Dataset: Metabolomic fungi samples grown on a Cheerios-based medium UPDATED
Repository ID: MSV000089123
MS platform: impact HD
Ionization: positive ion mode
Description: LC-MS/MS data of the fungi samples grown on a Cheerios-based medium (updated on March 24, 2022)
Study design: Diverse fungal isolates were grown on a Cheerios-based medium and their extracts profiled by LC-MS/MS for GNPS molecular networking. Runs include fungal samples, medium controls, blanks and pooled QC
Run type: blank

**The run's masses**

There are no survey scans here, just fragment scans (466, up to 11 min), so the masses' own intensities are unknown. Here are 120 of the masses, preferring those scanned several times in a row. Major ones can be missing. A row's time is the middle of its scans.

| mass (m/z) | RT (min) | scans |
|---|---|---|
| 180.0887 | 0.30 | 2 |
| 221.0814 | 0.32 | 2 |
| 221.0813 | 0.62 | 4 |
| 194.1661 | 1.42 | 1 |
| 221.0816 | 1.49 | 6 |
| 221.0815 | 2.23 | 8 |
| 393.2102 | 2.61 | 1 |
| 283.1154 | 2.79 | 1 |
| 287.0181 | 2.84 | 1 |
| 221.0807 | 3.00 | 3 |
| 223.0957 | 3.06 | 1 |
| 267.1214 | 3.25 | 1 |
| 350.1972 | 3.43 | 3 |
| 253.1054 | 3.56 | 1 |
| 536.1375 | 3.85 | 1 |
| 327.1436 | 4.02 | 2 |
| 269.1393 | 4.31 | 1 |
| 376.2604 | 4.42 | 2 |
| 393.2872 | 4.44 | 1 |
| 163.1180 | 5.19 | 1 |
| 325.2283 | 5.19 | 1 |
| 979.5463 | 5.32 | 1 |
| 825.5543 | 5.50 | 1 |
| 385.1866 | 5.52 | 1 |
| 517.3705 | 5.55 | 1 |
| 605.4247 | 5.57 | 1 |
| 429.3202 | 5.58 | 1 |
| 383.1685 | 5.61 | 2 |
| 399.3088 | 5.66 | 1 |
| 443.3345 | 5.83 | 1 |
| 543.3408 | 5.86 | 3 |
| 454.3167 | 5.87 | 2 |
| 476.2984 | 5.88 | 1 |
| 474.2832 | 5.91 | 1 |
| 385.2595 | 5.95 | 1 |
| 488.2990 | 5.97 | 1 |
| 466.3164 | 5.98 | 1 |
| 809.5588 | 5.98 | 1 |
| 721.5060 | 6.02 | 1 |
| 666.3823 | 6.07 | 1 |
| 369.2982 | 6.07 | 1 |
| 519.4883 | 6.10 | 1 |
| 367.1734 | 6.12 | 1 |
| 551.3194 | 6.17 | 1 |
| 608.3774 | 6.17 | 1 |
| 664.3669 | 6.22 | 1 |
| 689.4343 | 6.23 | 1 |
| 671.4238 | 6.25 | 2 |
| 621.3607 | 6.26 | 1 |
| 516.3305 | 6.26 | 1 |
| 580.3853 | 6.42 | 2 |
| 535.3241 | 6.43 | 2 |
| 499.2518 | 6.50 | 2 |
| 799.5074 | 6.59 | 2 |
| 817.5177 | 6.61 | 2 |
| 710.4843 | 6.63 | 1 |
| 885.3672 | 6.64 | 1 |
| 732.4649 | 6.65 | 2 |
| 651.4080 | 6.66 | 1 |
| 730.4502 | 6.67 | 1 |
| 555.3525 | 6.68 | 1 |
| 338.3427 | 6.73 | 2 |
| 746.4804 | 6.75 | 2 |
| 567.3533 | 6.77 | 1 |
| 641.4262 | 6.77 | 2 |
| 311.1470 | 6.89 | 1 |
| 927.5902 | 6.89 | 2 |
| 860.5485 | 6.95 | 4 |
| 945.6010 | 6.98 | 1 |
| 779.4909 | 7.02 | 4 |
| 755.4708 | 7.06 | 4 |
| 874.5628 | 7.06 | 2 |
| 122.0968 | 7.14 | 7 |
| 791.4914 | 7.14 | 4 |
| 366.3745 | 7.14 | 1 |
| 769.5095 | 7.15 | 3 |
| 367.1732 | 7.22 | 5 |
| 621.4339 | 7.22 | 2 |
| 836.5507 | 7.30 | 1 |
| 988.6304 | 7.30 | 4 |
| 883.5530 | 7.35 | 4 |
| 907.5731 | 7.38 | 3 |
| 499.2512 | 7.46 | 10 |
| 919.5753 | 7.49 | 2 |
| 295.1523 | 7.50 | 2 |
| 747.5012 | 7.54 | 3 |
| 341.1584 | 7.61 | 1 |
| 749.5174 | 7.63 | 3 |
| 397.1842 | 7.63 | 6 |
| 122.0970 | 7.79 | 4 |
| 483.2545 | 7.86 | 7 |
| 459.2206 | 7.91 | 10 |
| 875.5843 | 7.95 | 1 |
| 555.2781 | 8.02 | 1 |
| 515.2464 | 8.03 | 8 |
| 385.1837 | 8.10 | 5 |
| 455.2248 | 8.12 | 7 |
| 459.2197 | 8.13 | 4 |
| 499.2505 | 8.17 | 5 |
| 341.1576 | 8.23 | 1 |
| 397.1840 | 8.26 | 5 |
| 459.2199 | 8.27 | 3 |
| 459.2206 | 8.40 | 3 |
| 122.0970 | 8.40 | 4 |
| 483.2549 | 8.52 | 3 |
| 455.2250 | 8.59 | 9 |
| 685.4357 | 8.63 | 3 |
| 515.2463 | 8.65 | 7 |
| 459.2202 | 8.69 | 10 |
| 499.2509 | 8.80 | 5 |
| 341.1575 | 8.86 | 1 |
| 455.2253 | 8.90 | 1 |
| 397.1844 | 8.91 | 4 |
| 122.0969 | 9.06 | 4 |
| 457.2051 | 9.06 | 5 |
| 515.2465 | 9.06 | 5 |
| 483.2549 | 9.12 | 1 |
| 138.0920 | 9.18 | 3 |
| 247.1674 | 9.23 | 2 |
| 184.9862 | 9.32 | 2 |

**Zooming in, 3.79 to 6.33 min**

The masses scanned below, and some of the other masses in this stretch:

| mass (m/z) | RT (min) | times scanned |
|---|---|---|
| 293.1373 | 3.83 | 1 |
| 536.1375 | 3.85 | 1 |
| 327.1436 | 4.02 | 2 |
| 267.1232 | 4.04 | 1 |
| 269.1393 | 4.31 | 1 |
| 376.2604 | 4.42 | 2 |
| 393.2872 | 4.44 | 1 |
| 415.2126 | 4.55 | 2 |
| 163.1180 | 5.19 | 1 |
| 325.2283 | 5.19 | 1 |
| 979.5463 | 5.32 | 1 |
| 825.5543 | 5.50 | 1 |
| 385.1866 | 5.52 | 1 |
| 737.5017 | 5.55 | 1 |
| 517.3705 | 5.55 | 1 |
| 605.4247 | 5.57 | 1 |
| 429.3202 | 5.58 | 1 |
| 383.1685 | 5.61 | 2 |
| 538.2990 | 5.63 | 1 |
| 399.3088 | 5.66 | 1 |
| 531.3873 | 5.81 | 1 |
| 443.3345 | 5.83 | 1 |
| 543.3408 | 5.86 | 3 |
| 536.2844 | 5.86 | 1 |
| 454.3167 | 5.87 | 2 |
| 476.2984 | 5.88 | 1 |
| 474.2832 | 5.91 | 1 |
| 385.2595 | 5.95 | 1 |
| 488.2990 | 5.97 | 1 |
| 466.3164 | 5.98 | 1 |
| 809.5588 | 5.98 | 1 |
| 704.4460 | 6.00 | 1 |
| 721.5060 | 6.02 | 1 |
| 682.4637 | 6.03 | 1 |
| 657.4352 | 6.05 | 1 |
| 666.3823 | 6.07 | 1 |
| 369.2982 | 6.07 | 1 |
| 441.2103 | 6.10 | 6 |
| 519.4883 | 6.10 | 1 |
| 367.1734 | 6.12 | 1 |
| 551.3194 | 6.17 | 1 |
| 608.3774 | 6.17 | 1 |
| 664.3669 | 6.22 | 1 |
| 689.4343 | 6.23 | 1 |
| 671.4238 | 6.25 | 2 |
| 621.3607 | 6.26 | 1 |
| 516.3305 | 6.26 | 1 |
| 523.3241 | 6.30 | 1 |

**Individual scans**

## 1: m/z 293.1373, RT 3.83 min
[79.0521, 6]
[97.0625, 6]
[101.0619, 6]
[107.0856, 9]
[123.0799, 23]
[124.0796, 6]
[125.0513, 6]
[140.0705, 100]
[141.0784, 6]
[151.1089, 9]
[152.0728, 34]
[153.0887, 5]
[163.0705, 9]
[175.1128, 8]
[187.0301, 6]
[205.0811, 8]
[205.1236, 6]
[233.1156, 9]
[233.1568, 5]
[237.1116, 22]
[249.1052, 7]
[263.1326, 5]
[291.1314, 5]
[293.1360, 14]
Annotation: The ion is C16H21O5+. This scan alone may not settle the call. Much of the strong signal is not assigned to this ion.

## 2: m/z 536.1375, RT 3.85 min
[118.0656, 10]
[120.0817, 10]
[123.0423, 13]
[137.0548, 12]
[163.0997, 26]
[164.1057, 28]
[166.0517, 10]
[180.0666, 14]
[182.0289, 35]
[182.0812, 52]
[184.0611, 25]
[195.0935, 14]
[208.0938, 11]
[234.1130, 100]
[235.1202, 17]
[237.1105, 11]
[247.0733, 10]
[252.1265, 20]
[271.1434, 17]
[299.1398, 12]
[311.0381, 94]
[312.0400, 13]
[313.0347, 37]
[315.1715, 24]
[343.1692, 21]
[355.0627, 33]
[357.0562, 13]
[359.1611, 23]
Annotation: By mass alone: 120.0817 C8H10N+, 118.0656 C8H8N+. No formula scored well. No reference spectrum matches.

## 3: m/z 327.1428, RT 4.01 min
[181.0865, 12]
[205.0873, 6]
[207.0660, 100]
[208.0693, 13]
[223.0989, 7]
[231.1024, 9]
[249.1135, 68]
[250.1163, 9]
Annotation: Ion C16H23O7+, likely [M+H]+ of C16H22O7; structure open. Estimated probability 0.89.
Peak formulas, by exact mass:
  207.0660 C11H11O4+ (loss of C5H12O3)
  231.1024 C14H15O3+
  249.1135 C14H17O4+ (loss of C2H6O3)

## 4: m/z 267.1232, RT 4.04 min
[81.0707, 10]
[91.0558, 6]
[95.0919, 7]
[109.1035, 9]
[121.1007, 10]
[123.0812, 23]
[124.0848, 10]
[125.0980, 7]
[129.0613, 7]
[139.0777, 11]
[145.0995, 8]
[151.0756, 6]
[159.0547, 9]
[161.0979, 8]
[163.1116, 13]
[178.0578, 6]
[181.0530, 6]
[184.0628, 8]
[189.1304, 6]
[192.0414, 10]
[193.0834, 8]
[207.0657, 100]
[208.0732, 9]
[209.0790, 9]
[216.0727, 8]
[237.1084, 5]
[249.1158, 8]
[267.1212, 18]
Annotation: Ion C14H19O5+, likely [M+H]+ of C14H18O5; structure open. Estimated probability 0.73.
Peak formulas, by exact mass:
  81.0707 C6H9+ (loss of C8H10O5)
  121.1007 C9H13+ (loss of C5H6O5)
  151.0756 C9H11O2+ (loss of C5H8O3)
  163.1116 C11H15O+ (loss of C3H4O4)
  207.0657 C11H11O4+ (loss of C3H8O)
  267.1212 C14H19O5+ precursor

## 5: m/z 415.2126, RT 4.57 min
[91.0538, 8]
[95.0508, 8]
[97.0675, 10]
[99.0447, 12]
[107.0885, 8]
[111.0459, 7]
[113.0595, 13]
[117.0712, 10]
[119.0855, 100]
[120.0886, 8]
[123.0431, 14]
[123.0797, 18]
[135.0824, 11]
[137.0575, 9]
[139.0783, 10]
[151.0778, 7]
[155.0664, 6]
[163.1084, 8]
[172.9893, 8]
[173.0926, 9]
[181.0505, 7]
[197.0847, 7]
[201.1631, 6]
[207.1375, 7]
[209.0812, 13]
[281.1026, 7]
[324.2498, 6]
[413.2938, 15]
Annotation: The ion is C24H31O6+. Estimated probability 0.97.
Peak formulas, by exact mass:
  91.0538 C7H7+
  99.0447 C5H7O2+
  113.0595 C6H9O2+
  119.0855 C9H11+
  181.0505 C9H9O4+
  201.1631 C15H21+
  207.1375 C13H19O2+
  281.1026 C14H17O6+ (loss of C10H14)

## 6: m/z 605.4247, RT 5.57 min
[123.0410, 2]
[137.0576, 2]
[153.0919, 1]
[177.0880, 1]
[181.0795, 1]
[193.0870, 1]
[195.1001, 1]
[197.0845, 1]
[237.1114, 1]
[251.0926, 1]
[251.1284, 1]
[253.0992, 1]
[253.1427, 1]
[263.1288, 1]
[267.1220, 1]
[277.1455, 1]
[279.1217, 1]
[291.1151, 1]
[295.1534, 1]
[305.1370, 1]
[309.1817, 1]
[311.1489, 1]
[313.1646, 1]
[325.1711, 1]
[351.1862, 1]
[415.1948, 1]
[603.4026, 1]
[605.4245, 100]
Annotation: Best ion formula, uncertain: C30H62NaO10+. Another ion of the same compound would help confirm this.

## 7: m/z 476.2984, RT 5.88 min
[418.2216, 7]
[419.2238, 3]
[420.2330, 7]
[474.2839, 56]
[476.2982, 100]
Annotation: Best ion formula, uncertain: C25H43NNaO6+. This scan alone may not settle the call.

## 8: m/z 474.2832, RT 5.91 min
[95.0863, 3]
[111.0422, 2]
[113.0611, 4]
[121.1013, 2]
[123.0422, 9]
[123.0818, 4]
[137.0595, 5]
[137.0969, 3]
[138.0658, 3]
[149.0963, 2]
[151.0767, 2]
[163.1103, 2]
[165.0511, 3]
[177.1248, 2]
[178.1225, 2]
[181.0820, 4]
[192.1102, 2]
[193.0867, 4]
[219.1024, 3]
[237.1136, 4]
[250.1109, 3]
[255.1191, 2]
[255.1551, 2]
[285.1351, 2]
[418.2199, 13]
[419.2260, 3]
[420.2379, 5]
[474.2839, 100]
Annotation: Losses from the precursor: C4H8 to 418.2199. By mass alone: 149.0963 C10H13O+, 137.0969 C9H13O+, 121.1013 C9H13+, 95.0863 C7H11+. No formula scored well. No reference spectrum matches.

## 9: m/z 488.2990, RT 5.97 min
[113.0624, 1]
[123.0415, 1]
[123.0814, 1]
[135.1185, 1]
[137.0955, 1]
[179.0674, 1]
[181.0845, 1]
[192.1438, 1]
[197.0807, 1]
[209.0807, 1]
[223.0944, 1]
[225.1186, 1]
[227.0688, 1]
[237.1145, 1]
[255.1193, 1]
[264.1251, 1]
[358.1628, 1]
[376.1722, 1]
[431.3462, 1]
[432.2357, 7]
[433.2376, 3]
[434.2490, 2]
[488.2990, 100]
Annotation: Best ion formula, uncertain: C26H43NNaO6+. This scan alone may not settle the call. Estimated probability 0.83.
Peak formulas, by exact mass:
  137.0955 C9H13O+
  179.0674 C8H12NaO3+
  358.1628 C18H25NNaO5+ (loss of C8H18O)
  376.1722 C18H27NNaO6+ (loss of C8H16)
  432.2357 C22H35NNaO6+ (loss of C4H8)
  434.2490 C22H37NNaO6+ (loss of C4H6)
  488.2990 C26H43NNaO6+ precursor

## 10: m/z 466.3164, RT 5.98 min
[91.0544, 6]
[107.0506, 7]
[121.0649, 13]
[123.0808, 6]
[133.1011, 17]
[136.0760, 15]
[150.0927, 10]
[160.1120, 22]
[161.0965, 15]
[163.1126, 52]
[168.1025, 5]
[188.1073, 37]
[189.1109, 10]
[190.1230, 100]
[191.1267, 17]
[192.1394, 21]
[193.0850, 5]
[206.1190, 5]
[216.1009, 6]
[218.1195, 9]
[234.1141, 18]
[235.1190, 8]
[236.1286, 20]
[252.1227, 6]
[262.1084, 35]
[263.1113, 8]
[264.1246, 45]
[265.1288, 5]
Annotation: Best ion formula, uncertain: C26H44NO6+. This scan alone may not settle the call. Estimated probability 0.80.
Peak formulas, by exact mass:
  91.0544 C7H7+
  121.0649 C8H9O+
  133.1011 C10H13+
  136.0760 C8H10NO+
  160.1120 C11H14N+
  161.0965 C11H13O+
  163.1126 C11H15O+
  168.1025 C9H14NO2+
  188.1073 C12H14NO+
  190.1230 C12H16NO+
  193.0850 C11H13O3+
  216.1009 C13H14NO2+
  236.1286 C13H18NO3+
  252.1227 C13H18NO4+

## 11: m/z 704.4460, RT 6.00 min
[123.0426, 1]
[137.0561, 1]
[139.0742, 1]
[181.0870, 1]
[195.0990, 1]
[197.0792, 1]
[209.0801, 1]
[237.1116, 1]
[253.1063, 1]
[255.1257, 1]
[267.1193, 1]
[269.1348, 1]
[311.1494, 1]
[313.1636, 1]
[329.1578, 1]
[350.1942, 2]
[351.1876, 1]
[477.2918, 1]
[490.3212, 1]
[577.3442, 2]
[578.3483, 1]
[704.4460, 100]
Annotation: Ion C36H63N3NaO9+, likely [M+Na]+ of C36H63N3O9; structure open. Estimated probability 0.73.
Structure candidates for C36H63N3O9 [M+Na]+, most likely first:
  Enniatin A, CCC(C)C1C(=O)OC(C(C)C)C(=O)N(C)C(C(C)CC)C(=O)OC(C(C)C)C(=O)N(C)C(C(C)CC)C(=O)OC(C(C)C)C(=O)N1C: 0.37
  CCC(C)C1OC(=O)C(C(C)C)N(C)C(=O)C(C(C)CC)OC(=O)C(C(C)C)N(C)C(=O)C(C(C)CC)OC(=O)C(C(C)C)N(C)C1=O: 0.10
  Enniatin C, CC(C)CC1C(=O)OC(C(C)C)C(=O)N(C)C(CC(C)C)C(=O)OC(C(C)C)C(=O)N(C)C(CC(C)C)C(=O)OC(C(C)C)C(=O)N1C: 0.07
  none of these: 0.46
Peak formulas, by exact mass:
  139.0742 C8H11O2+
  253.1063 C13H17O5+
  351.1876 C16H28N2NaO5+
  704.4460 C36H63N3NaO9+ precursor

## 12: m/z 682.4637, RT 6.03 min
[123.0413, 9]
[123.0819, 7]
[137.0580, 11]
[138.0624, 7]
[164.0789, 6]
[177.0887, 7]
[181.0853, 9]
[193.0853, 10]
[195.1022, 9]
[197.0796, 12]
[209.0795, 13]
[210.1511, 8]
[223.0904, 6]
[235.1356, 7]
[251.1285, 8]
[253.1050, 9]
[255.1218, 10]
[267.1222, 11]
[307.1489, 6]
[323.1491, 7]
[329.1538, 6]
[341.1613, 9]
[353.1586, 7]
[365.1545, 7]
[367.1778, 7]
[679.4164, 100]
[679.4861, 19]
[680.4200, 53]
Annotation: Comes out with scan 11, and the two masses fit one molecule, C36H63N3O9, as [M+Na]+ there and [M+H]+ here. The ion is then C36H64N3O9+.

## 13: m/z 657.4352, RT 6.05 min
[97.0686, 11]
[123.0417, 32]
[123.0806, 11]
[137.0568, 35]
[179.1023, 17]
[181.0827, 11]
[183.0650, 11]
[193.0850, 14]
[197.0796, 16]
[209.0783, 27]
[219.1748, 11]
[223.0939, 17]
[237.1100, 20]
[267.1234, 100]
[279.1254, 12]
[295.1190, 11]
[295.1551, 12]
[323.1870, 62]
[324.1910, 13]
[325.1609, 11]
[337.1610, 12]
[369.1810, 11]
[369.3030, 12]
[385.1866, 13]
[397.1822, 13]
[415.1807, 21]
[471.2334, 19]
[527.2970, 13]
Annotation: Ion C39H61O8+, likely [M+H]+ of C39H60O8; structure open. This scan alone may not settle the call. Estimated probability 0.74.
Structure candidates for C39H60O8 [M+H]+, most likely first:
  CC(C)(C)c1cc(CCC(=O)OCC(CO)(CO)COC(=O)CCc2cc(C(C)(C)C)c(O)c(C(C)(C)C)c2)cc(C(C)(C)C)c1O: 0.28
  CC(C)(C)c1cc(CCC(=O)OCC(C)(COC(=O)CCc2cc(C(C)(C)C)c(O)c(C(C)(C)C)c2)C(O)O)cc(C(C)(C)C)c1O: 0.04
  none of these: 0.68
Peak formulas, by exact mass:
  183.0650 C9H11O4+
  193.0850 C11H13O3+
  219.1748 C15H23O+
  267.1234 C14H19O5+
  295.1190 C15H19O6+
  295.1551 C16H23O5+
  323.1870 C18H27O5+
  385.1866 C19H29O8+
  397.1822 C20H29O8+
  471.2334 C27H35O7+ (loss of C12H26O)
  527.2970 C31H43O7+ (loss of C8H18O)

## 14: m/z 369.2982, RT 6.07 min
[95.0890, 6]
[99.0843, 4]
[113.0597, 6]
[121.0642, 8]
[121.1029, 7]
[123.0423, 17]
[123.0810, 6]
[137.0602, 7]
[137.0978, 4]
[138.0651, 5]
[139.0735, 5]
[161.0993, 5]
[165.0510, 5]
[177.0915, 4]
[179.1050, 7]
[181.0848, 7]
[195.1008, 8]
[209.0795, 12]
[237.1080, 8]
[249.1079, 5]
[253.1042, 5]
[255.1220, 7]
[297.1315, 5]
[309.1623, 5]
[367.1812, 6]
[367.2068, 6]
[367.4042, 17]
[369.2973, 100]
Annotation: No formula scored well. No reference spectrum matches.

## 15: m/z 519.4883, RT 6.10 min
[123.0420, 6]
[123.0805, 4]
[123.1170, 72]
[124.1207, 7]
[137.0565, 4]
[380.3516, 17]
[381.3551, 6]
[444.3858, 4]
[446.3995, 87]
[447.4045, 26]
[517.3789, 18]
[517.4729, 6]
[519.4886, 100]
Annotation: Ion C33H63N2O2+, likely [M+H]+ of C33H62N2O2; structure open. This scan alone may not settle the call. Estimated probability 0.74.
Structure candidates for C33H62N2O2 [M+H]+, most likely first:
  CCCCCCCCCCCCCCCCCCCCC1CC(=O)N(C2CC(C)(C)NC(C)(C)C2)C1=O (in silico): 0.13
  none of these: 0.87
Peak formulas, by exact mass:
  123.1170 C9H15+
  380.3516 C24H46NO2+ (loss of C9H17N)
  446.3995 C29H52NO2+ (loss of C4H11N)
  519.4886 C33H63N2O2+ precursor

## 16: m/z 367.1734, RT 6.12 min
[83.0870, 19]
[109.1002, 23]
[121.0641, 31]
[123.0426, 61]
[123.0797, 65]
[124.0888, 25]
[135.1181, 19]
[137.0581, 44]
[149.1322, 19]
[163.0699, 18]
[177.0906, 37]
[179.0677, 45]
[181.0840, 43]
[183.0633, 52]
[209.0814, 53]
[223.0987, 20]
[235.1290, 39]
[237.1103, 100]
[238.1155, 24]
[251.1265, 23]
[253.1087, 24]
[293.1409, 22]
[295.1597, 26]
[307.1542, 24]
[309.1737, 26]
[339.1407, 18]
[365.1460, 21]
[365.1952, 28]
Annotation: Best ion formula, uncertain: C19H27O7+. This scan alone may not settle the call.

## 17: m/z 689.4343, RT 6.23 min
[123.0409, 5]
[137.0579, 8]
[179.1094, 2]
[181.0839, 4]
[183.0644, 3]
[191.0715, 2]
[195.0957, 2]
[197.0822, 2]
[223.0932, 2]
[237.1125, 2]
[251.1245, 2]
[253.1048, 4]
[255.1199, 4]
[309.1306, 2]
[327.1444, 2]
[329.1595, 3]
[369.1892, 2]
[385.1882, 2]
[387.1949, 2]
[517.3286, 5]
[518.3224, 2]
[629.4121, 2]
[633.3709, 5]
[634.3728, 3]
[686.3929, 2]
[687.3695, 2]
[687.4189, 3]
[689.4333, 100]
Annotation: Losses from the precursor: C4H8 to 633.3709, C2H4O2 to 629.4121. No formula scored well. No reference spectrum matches.

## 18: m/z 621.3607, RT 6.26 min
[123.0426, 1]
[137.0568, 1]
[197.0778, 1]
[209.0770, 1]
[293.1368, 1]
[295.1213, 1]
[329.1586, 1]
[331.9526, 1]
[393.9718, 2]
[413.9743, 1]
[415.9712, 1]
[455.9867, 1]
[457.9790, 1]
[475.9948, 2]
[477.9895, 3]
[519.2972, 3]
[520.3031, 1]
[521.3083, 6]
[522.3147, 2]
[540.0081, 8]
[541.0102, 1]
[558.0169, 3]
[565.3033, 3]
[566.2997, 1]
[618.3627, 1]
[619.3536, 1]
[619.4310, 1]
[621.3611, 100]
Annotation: Best ion formula, uncertain: C34H53O10+. The call may need more than this one scan.

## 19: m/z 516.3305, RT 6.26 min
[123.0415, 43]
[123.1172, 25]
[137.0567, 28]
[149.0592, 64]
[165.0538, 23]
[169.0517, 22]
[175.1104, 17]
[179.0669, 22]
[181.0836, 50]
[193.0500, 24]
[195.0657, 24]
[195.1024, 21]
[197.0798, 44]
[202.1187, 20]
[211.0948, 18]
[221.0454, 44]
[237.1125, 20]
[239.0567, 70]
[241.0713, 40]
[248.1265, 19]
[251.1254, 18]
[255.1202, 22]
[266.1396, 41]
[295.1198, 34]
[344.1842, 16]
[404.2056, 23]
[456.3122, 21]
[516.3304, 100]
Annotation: Ion C28H47NNaO6+, likely [M+Na]+ of C28H47NO6; structure open. This scan alone may not settle the call. Estimated probability 0.85.
Peak formulas, by exact mass:
  123.1172 C9H15+
  149.0592 C9H9O2+
  165.0538 C9H9O3+
  169.0517 C11H7NO+•
  175.1104 C12H15O+
  179.0669 C8H12NaO3+
  193.0500 C10H9O4+
  195.0657 C10H11O4+
  202.1187 C11H17NNaO+
  221.0454 C11H9O5+
  241.0713 C11H13O6+
  266.1396 C14H20NO4+
  344.1842 C18H27NNaO4+ (loss of C10H20O2)
  404.2056 C20H31NNaO6+ (loss of C8H16)
  456.3122 C28H42NO4+
  516.3304 C28H47NNaO6+ precursor

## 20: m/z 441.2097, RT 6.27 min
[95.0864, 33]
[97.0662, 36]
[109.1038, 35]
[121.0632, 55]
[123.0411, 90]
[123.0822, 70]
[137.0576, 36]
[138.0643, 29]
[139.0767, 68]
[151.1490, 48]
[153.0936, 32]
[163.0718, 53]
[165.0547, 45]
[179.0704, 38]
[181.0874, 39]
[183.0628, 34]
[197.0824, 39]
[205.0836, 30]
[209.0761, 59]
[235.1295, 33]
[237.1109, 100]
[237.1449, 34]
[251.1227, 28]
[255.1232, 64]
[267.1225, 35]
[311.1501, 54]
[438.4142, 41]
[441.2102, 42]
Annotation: Ion C20H34NaO9+, likely [M+Na]+ of C20H34O9; structure open. This scan alone may not settle the call. Estimated probability 0.79.
Peak formulas, by exact mass:
  95.0864 C7H11+
  121.0632 C6H10NaO+
  151.1490 C11H19+
  163.0718 C8H12NaO2+
  165.0547 C9H9O3+
  179.0704 C10H11O3+
  183.0628 C7H12NaO4+
  205.0836 C10H14NaO3+
  235.1295 C12H20NaO3+
  237.1449 C12H22NaO3+
  267.1225 C14H19O5+
  311.1501 C16H23O6+
  441.2102 C20H34NaO9+ precursor

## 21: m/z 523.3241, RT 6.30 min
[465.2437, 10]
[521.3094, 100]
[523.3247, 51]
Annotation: Ranked ion formulas (unconfirmed): C27H48NaO8+, score 0.22. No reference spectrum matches.

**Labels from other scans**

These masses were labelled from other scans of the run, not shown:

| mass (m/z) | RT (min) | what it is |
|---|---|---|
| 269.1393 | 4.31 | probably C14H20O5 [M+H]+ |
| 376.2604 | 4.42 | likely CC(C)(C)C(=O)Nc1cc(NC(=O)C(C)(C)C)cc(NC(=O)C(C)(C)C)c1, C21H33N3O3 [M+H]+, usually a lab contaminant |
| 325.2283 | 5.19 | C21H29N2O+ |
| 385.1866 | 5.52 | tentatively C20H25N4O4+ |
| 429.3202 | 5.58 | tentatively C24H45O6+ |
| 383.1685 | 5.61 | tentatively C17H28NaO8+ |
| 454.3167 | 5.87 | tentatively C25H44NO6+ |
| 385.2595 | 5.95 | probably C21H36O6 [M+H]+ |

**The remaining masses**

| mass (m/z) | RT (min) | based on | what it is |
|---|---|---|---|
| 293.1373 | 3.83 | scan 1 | probably C16H21O5+ (the spectrum may be mixed) |
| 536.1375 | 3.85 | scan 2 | no label |
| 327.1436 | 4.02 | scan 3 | probably C16H22O7 [M+H]+ |
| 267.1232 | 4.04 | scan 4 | probably C14H18O5 [M+H]+ |
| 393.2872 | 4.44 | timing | probably [M+NH4]+ of the molecule that gives 376.2604 (C21H33N3O3), usually a lab contaminant |
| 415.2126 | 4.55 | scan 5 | C24H31O6+ |
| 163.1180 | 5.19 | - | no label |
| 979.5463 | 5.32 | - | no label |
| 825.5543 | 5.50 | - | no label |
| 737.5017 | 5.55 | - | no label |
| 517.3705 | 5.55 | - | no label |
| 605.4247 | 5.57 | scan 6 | tentatively C30H62NaO10+ |
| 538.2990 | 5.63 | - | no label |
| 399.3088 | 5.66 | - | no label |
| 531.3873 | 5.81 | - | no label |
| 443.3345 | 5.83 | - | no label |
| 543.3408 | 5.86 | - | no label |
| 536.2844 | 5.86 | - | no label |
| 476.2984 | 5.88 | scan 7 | tentatively C25H43NNaO6+ |
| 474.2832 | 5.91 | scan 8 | no label |
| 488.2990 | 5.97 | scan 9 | tentatively C26H43NNaO6+ |
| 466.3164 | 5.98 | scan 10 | tentatively C26H44NO6+ |
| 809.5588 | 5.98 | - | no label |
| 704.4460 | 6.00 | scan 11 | probably C36H63N3O9 [M+Na]+ |
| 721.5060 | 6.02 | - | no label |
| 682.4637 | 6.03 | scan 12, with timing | probably [M+H]+ of the molecule that gives 704.4460 (C36H63N3O9) |
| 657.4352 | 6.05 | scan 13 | probably C39H60O8 [M+H]+ |
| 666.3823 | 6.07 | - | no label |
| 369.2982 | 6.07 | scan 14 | no label |
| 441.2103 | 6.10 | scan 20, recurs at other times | probably C20H34O9 [M+Na]+ (perhaps background, or a peak's tail) |
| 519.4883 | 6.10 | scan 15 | probably C33H62N2O2 [M+H]+ |
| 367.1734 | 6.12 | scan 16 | tentatively C19H27O7+ |
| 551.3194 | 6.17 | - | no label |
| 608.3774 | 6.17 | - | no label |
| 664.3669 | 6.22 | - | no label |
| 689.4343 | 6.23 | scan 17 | no label |
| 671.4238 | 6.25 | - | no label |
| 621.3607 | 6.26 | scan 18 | tentatively C34H53O10+ |
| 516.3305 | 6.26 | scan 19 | probably C28H47NO6 [M+Na]+ |
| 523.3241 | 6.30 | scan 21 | no label |

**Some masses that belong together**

- At 4.42 min, 2 masses probably come from one molecule, likely CC(C)(C)C(=O)Nc1cc(NC(=O)C(C)(C)C)cc(NC(=O)C(C)(C)C)c1 (C21H33N3O3), usually a lab contaminant: 376.2604 [M+H]+ and 393.2872 [M+NH4]+.
- At 6.00 min, 2 masses probably come from one molecule, C36H63N3O9: 704.4460 [M+Na]+ and 682.4637 [M+H]+.